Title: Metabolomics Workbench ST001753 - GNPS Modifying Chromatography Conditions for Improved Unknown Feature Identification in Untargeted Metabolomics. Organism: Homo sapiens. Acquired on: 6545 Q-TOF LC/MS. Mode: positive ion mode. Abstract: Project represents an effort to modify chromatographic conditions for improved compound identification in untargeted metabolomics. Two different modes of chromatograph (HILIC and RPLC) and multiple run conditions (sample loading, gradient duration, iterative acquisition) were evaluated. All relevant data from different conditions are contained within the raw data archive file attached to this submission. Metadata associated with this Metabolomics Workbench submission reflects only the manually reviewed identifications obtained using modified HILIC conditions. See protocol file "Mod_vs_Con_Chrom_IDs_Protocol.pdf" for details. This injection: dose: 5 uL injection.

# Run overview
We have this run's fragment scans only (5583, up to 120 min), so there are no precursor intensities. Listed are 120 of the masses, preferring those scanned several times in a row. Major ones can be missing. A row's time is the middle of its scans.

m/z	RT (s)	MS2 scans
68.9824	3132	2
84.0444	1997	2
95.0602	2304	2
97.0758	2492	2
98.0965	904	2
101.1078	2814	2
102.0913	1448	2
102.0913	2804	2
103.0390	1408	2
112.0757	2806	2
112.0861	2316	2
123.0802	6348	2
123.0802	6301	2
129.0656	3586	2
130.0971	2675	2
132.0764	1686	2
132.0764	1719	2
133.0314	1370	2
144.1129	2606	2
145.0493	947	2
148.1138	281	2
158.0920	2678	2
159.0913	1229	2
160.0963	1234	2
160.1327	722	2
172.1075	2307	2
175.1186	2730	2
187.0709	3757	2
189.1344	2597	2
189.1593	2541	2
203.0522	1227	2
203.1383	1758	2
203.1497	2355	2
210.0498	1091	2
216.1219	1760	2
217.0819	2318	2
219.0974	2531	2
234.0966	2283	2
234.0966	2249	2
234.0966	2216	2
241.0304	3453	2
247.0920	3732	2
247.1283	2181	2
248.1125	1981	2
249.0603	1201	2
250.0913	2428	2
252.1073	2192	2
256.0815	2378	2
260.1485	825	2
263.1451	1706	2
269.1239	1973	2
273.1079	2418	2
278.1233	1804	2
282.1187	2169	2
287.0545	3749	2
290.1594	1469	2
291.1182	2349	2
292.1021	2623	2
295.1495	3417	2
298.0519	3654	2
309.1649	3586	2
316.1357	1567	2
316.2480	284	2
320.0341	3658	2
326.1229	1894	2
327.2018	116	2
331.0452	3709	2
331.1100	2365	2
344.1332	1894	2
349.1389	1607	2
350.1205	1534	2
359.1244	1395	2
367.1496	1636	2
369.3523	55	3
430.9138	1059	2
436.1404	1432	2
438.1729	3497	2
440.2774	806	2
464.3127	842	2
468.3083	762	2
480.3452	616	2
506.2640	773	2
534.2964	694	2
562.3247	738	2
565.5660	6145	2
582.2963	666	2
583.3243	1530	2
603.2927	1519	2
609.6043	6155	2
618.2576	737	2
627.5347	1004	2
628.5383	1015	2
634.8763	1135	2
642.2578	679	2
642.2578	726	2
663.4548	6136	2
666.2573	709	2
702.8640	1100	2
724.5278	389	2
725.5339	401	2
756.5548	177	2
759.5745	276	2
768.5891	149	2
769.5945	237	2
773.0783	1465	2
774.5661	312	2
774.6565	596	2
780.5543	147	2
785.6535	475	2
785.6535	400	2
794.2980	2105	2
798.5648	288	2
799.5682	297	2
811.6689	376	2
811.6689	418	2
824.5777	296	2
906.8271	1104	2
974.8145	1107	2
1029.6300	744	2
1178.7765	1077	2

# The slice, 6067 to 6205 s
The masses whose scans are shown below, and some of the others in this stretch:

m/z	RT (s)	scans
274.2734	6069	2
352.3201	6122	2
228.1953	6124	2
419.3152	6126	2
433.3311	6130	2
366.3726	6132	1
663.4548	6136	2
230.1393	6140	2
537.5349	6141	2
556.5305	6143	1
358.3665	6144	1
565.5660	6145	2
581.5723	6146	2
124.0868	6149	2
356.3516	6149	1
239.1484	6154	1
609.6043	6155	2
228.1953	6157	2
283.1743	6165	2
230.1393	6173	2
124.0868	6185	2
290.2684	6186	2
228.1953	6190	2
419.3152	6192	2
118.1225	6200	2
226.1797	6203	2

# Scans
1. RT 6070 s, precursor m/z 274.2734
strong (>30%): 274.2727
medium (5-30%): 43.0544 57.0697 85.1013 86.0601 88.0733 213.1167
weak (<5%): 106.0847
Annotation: Likely formula C16H35NO2 ([M+H]+, ion C16H36NO2+).
Chance of each structure: Lauryldiethanolamine, CCCCCCCCCCCCN(CCO)CCO as [M+H]+ 0.38; Palmitic acid, CCCCCCCCCCCCCCCC(=O)O as [M+NH4]+ 0.08; none of these 0.54
Peak formulas, by exact mass: 274.2727 C16H36NO2+ (precursor); 86.0601 C4H8NO+; 85.1013 C6H13+; 57.0697 C4H9+; 43.0544 C3H7+

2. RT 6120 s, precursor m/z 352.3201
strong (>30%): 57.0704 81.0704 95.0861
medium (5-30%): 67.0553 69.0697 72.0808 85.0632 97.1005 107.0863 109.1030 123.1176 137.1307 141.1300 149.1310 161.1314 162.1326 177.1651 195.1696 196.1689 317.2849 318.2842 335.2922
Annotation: Composition C22H42NO2+; not identified further.
Peak formulas, by exact mass: 335.2922 C22H39O2+ (loss of NH3); 317.2849 C22H37O+ (loss of H2O + NH3); 196.1689 C12H22NO+; 161.1314 C12H17+; 123.1176 C9H15+; 107.0863 C8H11+; 97.1005 C7H13+; 95.0861 C7H11+; 81.0704 C6H9+; 72.0808 C4H10N+; 69.0697 C5H9+; 57.0704 C4H9+

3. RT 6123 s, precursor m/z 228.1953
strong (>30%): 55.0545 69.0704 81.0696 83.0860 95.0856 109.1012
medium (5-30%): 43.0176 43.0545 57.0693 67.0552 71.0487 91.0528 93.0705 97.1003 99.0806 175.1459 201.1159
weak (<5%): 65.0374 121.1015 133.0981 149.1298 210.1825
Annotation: Composition C13H26NO2+; not identified further.
Peak formulas, by exact mass: 121.1015 C9H13+; 109.1012 C8H13+; 99.0806 C6H11O+; 97.1003 C7H13+; 95.0856 C7H11+; 93.0705 C7H9+; 83.0860 C6H11+; 81.0696 C6H9+; 71.0487 C4H7O+; 69.0704 C5H9+; 57.0693 C4H9+; 55.0545 C4H7+; 43.0545 C3H7+; 43.0176 C2H3O+

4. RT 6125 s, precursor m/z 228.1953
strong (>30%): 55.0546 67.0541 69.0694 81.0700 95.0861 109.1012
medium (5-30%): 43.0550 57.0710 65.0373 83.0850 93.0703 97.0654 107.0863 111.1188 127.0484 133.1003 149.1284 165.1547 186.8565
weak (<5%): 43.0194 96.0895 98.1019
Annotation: Composition C13H26NO2+; not identified further.
Peak formulas, by exact mass: 133.1003 C10H13+; 109.1012 C8H13+; 107.0863 C8H11+; 97.0654 C6H9O+; 95.0861 C7H11+; 93.0703 C7H9+; 83.0850 C6H11+; 81.0700 C6H9+; 69.0694 C5H9+; 67.0541 C5H7+; 55.0546 C4H7+; 43.0550 C3H7+

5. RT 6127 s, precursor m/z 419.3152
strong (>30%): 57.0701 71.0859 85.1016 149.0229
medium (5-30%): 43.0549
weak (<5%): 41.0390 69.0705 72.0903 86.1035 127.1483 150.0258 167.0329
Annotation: [M+H]+ of Bis(3,5,5-trimethylhexyl) phthalate (C26H42O4); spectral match. CC(CCOC(=O)c1ccccc1C(=O)OCCC(C)CC(C)(C)C)CC(C)(C)C Stereochemistry is not determined.
Peak formulas, by exact mass: 167.0329 C8H7O4+; 149.0229 C8H5O3+; 127.1483 C9H19+; 85.1016 C6H13+; 71.0859 C5H11+; 57.0701 C4H9+; 43.0549 C3H7+

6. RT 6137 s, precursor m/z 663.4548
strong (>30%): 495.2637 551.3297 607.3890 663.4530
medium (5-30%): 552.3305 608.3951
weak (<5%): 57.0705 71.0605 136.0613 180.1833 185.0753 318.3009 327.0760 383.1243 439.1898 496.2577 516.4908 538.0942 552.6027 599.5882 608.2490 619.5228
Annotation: Formula C42H63O4P, ion [M+H]+. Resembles Tris(2,4-di-tert-butylphenyl)phosphate (CC(C)(C)c1ccc(OP(=O)(Oc2ccc(C(C)(C)C)cc2C(C)(C)C)Oc2ccc(C(C)(C)C)cc2C(C)(C)C)c(C(C)(C)C)c1) but not peak for peak; possibly an isomer.
Peak formulas, by exact mass: 663.4530 C42H64O4P+ (precursor); 607.3890 C38H56O4P+ (loss of C4H8); 551.3297 C34H48O4P+; 495.2637 C30H40O4P+; 327.0760 C18H16O4P+

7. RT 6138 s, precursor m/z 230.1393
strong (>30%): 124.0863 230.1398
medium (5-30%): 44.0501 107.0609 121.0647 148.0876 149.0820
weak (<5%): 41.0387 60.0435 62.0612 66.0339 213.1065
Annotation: Composition C12H16N5+; not identified further.
Peak formulas, by exact mass: 230.1398 C12H16N5+ (precursor); 149.0820 C7H9N4+ (loss of C5H7N); 148.0876 C8H10N3+ (loss of C4H6N2); 124.0863 C6H10N3+; 107.0609 C6H7N2+; 66.0339 C4H4N+; 44.0501 C2H6N+; 41.0387 C3H5+

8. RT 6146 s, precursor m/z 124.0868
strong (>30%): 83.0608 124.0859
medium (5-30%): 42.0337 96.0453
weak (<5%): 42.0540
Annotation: Composition C6H10N3+; not identified further.
Peak formulas, by exact mass: 124.0859 C6H10N3+ (precursor); 83.0608 C4H7N2+ (loss of C2H3N); 42.0337 C2H4N+ (loss of C4H6N2)

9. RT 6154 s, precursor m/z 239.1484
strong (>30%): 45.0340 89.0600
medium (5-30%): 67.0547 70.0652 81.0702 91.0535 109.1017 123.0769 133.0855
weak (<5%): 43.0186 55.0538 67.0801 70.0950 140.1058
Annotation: Formula C10H22O6 ([M+H]+), rings plus double bonds: 0. No structure assigned.
Peak formulas, by exact mass: 133.0855 C6H13O3+; 109.1017 C8H13+; 91.0535 C7H7+; 89.0600 C4H9O2+; 81.0702 C6H9+; 67.0547 C5H7+; 45.0340 C2H5O+

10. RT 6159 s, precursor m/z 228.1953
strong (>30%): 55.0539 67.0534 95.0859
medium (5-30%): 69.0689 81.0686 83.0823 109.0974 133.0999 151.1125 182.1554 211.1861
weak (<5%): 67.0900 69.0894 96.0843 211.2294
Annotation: Composition C13H26NO2+; not identified further.
Peak formulas, by exact mass: 151.1125 C10H15O+; 95.0859 C7H11+; 69.0689 C5H9+; 67.0534 C5H7+; 55.0539 C4H7+

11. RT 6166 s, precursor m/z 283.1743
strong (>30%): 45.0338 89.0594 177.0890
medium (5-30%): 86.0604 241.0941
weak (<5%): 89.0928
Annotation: Hexaethylene glycol, OCCOCCOCCOCCOCCOCCO or a close isomer (C12H26O7, [M+H]+).
Chance of each structure for C12H26O7 [M+H]+: Hexaethylene glycol, OCCOCCOCCOCCOCCOCCO 0.47; none of these 0.53
Peak formulas, by exact mass: 89.0594 C4H9O2+; 45.0338 C2H5O+

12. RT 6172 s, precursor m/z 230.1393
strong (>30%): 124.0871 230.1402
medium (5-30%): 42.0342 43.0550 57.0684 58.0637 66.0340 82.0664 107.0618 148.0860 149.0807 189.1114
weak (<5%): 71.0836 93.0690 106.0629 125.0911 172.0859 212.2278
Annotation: Composition C12H16N5+; not identified further. Class: Diazines.
Peak formulas, by exact mass: 230.1402 C12H16N5+ (precursor); 172.0859 C10H10N3+ (loss of C2H6N2); 148.0860 C8H10N3+ (loss of C4H6N2); 124.0871 C6H10N3+; 66.0340 C4H4N+; 43.0550 C3H7+; 42.0342 C2H4N+

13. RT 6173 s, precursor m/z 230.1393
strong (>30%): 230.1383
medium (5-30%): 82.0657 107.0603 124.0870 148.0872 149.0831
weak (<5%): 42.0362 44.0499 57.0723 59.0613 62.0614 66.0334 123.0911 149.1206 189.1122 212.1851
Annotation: Composition C12H16N5+; not identified further.
Peak formulas, by exact mass: 230.1383 C12H16N5+ (precursor); 189.1122 C10H13N4+ (loss of C2H3N); 148.0872 C8H10N3+ (loss of C4H6N2); 124.0870 C6H10N3+; 123.0911 C7H11N2+; 107.0603 C6H7N2+; 82.0657 C5H8N+; 66.0334 C4H4N+; 44.0499 C2H6N+

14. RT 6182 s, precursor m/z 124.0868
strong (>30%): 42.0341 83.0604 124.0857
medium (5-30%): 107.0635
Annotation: Composition C6H10N3+; not identified further.
Peak formulas, by exact mass: 124.0857 C6H10N3+ (precursor); 83.0604 C4H7N2+ (loss of C2H3N); 42.0341 C2H4N+ (loss of C4H6N2)

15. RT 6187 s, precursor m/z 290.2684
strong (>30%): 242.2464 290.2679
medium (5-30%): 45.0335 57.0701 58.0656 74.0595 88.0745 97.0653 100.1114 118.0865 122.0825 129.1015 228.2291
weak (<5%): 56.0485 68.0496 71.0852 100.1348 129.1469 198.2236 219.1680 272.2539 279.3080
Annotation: Composition C16H36NO3+; not identified further. Class: Organonitrogen compounds.
Peak formulas, by exact mass: 290.2679 C16H36NO3+ (precursor); 242.2464 C15H32NO+ (loss of CH4O2); 118.0865 C5H12NO2+; 100.1114 C6H14N+; 97.0653 C6H9O+; 74.0595 C3H8NO+; 71.0852 C5H11+; 68.0496 C4H6N+; 58.0656 C3H8N+; 57.0701 C4H9+; 56.0485 C3H6N+; 45.0335 C2H5O+

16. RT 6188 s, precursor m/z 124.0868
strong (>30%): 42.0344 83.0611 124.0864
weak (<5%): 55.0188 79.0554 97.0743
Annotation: Composition C6H10N3+; not identified further. Class: Organonitrogen compounds.
Peak formulas, by exact mass: 124.0864 C6H10N3+ (precursor); 83.0611 C4H7N2+ (loss of C2H3N); 42.0344 C2H4N+ (loss of C4H6N2)

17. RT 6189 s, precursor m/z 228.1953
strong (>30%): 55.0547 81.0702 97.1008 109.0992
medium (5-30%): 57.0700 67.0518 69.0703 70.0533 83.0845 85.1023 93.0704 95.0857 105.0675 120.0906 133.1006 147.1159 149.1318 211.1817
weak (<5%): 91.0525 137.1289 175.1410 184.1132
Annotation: Composition C13H26NO2+; not identified further.
Peak formulas, by exact mass: 149.1318 C11H17+; 147.1159 C11H15+; 133.1006 C10H13+; 97.1008 C7H13+; 95.0857 C7H11+; 93.0704 C7H9+; 83.0845 C6H11+; 81.0702 C6H9+; 69.0703 C5H9+; 57.0700 C4H9+; 55.0547 C4H7+

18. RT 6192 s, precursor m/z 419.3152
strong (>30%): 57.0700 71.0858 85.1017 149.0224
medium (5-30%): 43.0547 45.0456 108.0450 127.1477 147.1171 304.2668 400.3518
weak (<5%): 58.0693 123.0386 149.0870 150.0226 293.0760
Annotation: C26H42O4, seen as [M+H]+. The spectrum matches Bis(3,5,5-trimethylhexyl) phthalate, CC(CCOC(=O)c1ccccc1C(=O)OCCC(C)CC(C)(C)C)CC(C)(C)C (MSI level 2). A positional isomer or stereoisomer could give the same spectrum.
Peak formulas, by exact mass: 149.0224 C8H5O3+; 127.1477 C9H19+; 85.1017 C6H13+; 71.0858 C5H11+; 57.0700 C4H9+; 43.0547 C3H7+

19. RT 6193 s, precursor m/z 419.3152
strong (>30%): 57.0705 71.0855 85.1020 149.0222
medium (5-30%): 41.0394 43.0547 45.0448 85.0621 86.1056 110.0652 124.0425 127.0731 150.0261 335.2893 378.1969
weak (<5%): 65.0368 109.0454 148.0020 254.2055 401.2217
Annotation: [M+H]+, C26H42O4, CC(CCOC(=O)c1ccccc1C(=O)OCCC(C)CC(C)(C)C)CC(C)(C)C, Bis(3,5,5-trimethylhexyl) phthalate [level 2] Could also be Maxacalcitol (C=C1C(=CC=C2CCCC3(C)C2CCC3C(C)OCCC(C)(C)O)CC(O)CC1O).
Peak formulas, by exact mass: 149.0222 C8H5O3+; 85.1020 C6H13+; 71.0855 C5H11+; 57.0705 C4H9+; 43.0547 C3H7+

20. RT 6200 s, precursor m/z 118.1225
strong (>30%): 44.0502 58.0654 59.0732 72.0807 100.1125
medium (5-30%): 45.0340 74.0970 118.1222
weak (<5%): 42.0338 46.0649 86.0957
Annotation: Level 3: C6H15NO | [M+H]+ | N,N-Diethylethanolamine or isomer | CCN(CC)CCO.
Peak formulas, by exact mass: 118.1222 C6H16NO+ (precursor); 100.1125 C6H14N+ (loss of H2O); 74.0970 C4H12N+ (loss of C2H4O); 72.0807 C4H10N+ (loss of C2H6O); 58.0654 C3H8N+ (loss of C3H8O); 46.0649 C2H8N+ (loss of C4H8O); 45.0340 C2H5O+ (loss of C4H11N); 44.0502 C2H6N+ (loss of C4H10O)

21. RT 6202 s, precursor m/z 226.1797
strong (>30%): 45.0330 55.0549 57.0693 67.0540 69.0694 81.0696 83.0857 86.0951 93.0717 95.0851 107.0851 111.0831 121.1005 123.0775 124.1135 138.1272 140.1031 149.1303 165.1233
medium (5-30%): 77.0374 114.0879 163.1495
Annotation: Composition C13H24NO2+; not identified further.
Peak formulas, by exact mass: 121.1005 C9H13+; 107.0851 C8H11+; 95.0851 C7H11+; 83.0857 C6H11+; 81.0696 C6H9+; 69.0694 C5H9+; 67.0540 C5H7+; 57.0693 C4H9+; 55.0549 C4H7+; 45.0330 C2H5O+

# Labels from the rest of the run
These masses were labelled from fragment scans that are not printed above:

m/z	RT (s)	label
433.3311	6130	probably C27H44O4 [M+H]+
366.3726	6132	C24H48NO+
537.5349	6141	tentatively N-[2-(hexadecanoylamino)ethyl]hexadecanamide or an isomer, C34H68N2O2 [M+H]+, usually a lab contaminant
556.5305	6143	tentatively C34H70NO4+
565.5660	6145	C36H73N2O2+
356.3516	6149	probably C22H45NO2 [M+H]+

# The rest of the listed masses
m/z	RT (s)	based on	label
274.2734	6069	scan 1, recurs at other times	probably C16H35NO2 [M+H]+ (perhaps background, or a peak's tail)
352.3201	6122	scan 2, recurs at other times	C22H42NO2+ (perhaps background, or a peak's tail)
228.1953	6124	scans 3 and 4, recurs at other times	C13H26NO2+ (perhaps background, or a peak's tail)
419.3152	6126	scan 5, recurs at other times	putatively Bis(3,5,5-trimethylhexyl) phthalate or an isomer, C26H42O4 [M+H]+, usually a lab contaminant (perhaps background, or a peak's tail)
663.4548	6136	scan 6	tentatively Tris(2,4-di-tert-butylphenyl)phosphate or an isomer, C42H63O4P [M+H]+, usually a lab contaminant
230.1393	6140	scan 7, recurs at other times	C12H16N5+ (perhaps background, or a peak's tail)
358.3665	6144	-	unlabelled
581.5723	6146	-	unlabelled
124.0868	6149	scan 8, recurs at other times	C6H10N3+ (perhaps background, or a peak's tail)
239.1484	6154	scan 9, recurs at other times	probably C10H22O6 [M+H]+ (perhaps background, or a peak's tail)
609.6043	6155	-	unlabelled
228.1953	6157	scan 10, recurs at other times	C13H26NO2+ (perhaps background, or a peak's tail)
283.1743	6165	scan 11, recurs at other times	Hexaethylene glycol or an isomer, C12H26O7 [M+H]+, usually a lab contaminant (perhaps background, or a peak's tail)
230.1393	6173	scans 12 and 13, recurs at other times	C12H16N5+ (perhaps background, or a peak's tail)
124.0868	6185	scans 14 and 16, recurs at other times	C6H10N3+ (perhaps background, or a peak's tail)
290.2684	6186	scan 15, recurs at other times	C16H36NO3+ (perhaps background, or a peak's tail)
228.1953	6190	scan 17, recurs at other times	C13H26NO2+ (perhaps background, or a peak's tail)
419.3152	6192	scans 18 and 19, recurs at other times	putatively Bis(3,5,5-trimethylhexyl) phthalate or an isomer, C26H42O4 [M+H]+, usually a lab contaminant (perhaps background, or a peak's tail)
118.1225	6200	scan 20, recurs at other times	tentatively N,N-Diethylethanolamine or an isomer, C6H15NO [M+H]+, usually a lab contaminant (perhaps background, or a peak's tail)
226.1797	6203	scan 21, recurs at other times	C13H24NO2+ (perhaps background, or a peak's tail)